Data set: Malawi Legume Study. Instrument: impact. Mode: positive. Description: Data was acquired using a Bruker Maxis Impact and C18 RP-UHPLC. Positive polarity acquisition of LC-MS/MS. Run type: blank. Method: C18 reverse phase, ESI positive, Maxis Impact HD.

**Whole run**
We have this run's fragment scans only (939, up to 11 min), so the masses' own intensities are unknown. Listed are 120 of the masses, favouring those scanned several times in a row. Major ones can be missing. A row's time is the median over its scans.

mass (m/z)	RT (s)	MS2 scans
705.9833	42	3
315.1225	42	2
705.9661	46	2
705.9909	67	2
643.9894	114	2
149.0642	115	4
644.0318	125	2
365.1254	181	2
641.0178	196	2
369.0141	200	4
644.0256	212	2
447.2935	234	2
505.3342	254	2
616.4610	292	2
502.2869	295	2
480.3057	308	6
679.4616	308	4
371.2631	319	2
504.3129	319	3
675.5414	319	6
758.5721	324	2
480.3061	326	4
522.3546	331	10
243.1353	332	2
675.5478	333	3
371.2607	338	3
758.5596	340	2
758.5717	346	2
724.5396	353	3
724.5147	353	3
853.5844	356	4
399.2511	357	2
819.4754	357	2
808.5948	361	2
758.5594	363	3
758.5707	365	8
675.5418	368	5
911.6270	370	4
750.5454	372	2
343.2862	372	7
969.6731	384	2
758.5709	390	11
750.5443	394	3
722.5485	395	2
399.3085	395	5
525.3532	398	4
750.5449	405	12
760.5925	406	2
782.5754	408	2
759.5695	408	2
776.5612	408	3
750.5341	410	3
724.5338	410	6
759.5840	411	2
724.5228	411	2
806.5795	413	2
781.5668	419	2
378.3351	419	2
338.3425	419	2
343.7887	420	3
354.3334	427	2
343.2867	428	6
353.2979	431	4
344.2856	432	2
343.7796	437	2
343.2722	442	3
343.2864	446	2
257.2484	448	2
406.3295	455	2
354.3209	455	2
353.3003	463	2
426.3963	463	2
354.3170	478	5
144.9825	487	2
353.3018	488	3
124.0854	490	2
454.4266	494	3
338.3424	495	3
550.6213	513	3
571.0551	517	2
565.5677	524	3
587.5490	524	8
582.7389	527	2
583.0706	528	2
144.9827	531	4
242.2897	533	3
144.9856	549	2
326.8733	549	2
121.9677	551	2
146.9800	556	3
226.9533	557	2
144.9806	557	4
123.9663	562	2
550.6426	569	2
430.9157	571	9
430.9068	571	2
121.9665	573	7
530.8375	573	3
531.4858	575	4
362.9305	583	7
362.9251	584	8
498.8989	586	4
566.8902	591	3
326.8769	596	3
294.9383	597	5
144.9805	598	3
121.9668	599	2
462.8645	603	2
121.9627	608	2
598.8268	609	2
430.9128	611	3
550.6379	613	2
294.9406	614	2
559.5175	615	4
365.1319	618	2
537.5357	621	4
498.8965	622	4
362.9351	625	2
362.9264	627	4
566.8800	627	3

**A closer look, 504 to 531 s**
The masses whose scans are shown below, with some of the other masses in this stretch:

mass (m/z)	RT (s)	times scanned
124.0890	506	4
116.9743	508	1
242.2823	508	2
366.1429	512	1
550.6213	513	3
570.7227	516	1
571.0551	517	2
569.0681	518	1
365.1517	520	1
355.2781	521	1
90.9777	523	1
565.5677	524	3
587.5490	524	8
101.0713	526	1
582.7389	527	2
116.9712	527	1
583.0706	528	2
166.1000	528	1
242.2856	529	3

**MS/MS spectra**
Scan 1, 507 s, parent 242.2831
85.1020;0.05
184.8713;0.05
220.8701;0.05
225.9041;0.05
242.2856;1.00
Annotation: Ion formula probably C16H36N+. This scan alone may not settle the call.

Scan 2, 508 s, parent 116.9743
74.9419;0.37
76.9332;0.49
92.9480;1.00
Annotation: Reads as inorganic or metal-containing ion. This scan alone may not settle the call.

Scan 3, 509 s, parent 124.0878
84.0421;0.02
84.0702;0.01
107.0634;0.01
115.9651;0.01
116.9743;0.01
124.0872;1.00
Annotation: Ion formula probably C6H10N3+. This scan alone may not settle the call.

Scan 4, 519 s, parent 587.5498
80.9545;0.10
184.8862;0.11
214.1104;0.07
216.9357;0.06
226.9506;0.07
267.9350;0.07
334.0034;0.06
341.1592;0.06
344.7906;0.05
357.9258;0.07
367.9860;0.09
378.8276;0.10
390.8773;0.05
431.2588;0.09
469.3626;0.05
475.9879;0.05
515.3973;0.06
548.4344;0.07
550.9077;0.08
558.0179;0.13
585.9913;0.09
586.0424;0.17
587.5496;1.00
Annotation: Ion formula probably C36H72N2NaO2+. This ion alone may not settle the call.

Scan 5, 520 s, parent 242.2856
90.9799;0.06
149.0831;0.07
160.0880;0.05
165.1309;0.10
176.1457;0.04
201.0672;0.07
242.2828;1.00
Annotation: Ion formula probably C16H36N+.

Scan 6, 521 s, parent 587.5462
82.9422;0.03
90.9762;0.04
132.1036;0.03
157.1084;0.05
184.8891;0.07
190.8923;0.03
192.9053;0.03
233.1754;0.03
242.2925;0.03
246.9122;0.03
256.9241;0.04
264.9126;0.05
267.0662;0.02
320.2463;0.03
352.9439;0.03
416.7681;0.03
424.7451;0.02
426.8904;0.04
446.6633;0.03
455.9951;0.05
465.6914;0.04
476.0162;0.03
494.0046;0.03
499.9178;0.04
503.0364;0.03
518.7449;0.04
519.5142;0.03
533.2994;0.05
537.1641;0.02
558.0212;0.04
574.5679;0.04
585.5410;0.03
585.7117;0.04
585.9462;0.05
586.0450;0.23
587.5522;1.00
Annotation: Ion formula probably C36H72N2NaO2+. This ion alone may not settle the call.

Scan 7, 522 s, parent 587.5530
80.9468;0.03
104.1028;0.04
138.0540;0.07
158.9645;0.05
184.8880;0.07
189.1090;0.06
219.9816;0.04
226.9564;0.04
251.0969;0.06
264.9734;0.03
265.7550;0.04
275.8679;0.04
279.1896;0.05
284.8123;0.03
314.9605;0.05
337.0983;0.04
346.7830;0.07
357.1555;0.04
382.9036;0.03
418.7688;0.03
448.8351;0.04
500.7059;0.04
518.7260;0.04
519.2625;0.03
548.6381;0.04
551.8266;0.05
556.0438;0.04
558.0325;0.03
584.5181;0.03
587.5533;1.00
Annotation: Ion formula probably C36H72N2NaO2+. This ion alone may not settle the call.

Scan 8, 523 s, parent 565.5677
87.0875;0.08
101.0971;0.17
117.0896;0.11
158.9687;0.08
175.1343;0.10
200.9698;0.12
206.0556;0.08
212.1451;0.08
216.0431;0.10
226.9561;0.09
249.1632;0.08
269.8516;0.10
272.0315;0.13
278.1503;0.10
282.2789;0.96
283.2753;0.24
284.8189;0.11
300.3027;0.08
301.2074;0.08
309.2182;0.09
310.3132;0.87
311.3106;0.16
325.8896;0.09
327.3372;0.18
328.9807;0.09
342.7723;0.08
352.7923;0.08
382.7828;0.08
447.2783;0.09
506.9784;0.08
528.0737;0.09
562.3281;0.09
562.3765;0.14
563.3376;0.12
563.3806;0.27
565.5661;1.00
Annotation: Ion formula probably C36H73N2O2+. This scan alone may not settle the call.

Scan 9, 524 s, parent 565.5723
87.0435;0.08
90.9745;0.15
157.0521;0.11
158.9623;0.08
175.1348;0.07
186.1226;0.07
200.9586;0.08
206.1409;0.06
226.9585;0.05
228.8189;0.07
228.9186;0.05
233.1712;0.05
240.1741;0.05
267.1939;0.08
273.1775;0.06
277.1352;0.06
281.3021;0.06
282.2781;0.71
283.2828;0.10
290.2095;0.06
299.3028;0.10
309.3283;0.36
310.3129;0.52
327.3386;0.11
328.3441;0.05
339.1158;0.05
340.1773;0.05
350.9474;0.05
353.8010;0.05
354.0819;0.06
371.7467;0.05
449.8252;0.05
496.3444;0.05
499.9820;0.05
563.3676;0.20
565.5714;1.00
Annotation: [M+H]+ of C36H72N2O2; a weak lead is N-[2-(hexadecanoylamino)ethyl]octadecanamide, CCCCCCCCCCCCCCCCCC(=O)NCCNC(=O)CCCCCCCCCCCCCCC or something close to it. This scan alone may not settle the call.

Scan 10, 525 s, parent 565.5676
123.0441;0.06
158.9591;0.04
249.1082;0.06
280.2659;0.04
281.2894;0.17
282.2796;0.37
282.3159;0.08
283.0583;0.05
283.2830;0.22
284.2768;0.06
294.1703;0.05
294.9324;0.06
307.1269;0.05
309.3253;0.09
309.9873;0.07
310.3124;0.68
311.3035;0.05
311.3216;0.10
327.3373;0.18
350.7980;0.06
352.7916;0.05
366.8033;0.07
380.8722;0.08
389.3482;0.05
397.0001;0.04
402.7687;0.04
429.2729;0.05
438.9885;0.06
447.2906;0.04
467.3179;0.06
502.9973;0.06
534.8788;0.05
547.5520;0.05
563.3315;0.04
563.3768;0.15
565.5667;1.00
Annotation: Ion formula probably C36H73N2O2+.
Candidates for C36H72N2O2 [M+H]+, with the chance of each:
N-[2-(hexadecanoylamino)ethyl]octadecanamide, CCCCCCCCCCCCCCCCCC(=O)NCCNC(=O)CCCCCCCCCCCCCCC: 20%
N-[4-(hexadecanoylamino)butyl]hexadecanamide, CCCCCCCCCCCCCCCC(=O)NCCCCNC(=O)CCCCCCCCCCCCCCC: 14%
not listed: 66%

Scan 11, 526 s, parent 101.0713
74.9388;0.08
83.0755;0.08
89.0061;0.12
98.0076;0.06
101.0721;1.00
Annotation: Ion formula probably C4H9N2O+.

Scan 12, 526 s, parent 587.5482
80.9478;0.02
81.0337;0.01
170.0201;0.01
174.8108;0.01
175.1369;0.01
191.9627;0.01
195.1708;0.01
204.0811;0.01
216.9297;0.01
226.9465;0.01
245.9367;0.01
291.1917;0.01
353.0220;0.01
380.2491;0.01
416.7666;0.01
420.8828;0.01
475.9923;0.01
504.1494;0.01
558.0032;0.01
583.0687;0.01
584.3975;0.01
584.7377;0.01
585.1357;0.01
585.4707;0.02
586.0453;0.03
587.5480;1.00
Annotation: Elutes with scan 9, and together they fit one molecule, C36H72N2O2, as [M+H]+ there and [M+Na]+ here. The ion is then C36H72N2NaO2+.

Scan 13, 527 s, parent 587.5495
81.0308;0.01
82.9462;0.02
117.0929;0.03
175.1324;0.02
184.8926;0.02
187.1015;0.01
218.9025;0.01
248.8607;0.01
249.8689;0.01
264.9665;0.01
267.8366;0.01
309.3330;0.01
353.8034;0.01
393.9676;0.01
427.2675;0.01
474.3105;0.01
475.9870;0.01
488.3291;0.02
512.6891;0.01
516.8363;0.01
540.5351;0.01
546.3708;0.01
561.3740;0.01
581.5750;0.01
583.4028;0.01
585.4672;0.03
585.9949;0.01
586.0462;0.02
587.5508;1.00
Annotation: Comes out with scan 9, and the two masses fit one molecule, C36H72N2O2, as [M+H]+ there and [M+Na]+ here. The ion is then C36H72N2NaO2+.

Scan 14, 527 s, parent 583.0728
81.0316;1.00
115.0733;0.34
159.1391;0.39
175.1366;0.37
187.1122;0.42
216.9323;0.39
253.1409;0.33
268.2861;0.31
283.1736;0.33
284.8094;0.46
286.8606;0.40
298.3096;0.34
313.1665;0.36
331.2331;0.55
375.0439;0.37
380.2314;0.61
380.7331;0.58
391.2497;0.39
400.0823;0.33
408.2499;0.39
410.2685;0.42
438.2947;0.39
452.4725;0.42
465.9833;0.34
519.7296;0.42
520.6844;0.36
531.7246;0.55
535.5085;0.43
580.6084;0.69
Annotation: Reads as inorganic or metal-containing ion. This scan alone may not settle the call.

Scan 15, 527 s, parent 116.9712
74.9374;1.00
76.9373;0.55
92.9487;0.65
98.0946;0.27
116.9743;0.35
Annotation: Reads as inorganic or metal-containing ion. This scan alone may not settle the call.

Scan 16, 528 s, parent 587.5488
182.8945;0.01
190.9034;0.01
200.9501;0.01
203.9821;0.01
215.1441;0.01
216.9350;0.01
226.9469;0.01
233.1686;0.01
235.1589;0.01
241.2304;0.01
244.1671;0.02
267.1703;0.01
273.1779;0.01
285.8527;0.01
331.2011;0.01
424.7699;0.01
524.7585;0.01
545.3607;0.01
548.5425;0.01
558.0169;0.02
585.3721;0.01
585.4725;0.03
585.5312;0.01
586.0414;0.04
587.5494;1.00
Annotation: Comes out with scan 9, and the two masses fit one molecule, C36H72N2O2, as [M+H]+ there and [M+Na]+ here. So this ion is probably C36H72N2NaO2+.

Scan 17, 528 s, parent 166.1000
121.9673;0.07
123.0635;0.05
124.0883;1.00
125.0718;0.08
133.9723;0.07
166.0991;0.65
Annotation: Losses from the precursor: C2H2O to 124.0883. Fragments with one fitting formula: 125.0718 C6H9N2O+. Formula: undetermined. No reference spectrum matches.

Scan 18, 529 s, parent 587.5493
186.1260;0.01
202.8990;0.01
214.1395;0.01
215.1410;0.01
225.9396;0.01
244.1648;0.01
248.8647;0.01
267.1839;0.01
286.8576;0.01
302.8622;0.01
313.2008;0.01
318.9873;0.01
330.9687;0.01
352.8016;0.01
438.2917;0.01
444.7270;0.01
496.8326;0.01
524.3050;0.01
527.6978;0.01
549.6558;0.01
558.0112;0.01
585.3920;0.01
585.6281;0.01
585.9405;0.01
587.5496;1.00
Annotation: Elutes with scan 9, and the two masses fit one molecule, C36H72N2O2, as [M+H]+ there and [M+Na]+ here. The ion is then C36H72N2NaO2+.

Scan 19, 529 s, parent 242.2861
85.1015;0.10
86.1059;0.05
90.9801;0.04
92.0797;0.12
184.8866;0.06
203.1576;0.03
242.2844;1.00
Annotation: Ion formula probably C16H36N+. This scan alone may not settle the call.

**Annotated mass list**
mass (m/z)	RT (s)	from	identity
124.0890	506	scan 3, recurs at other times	tentatively C6H10N3+ (perhaps background, or a peak's tail)
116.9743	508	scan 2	probably an inorganic or metal-containing ion
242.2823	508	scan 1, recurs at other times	tentatively C16H36N+ (perhaps background, or a peak's tail)
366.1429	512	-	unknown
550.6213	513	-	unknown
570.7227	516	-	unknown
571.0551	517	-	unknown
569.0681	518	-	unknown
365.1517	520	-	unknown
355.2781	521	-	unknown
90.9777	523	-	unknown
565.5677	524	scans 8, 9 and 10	tentatively N-[2-(hexadecanoylamino)ethyl]octadecanamide or an isomer, C36H72N2O2 [M+H]+, usually a lab contaminant
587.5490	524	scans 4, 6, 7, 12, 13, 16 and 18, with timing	probably [M+Na]+ of the molecule that gives 565.5677 (tentatively N-[2-(hexadecanoylamino)ethyl]octadecanamide or an isomer), usually a lab contaminant
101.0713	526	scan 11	tentatively C4H9N2O+
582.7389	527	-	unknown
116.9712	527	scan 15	probably an inorganic or metal-containing ion
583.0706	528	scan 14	probably an inorganic or metal-containing ion
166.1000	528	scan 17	unknown
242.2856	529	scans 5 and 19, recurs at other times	tentatively C16H36N+ (perhaps background, or a peak's tail)

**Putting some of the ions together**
- At 524 s, 2 masses probably come from one molecule, tentatively N-[2-(hexadecanoylamino)ethyl]octadecanamide or an isomer (C36H72N2O2), usually a lab contaminant: 565.5677 [M+H]+ and 587.5490 [M+Na]+.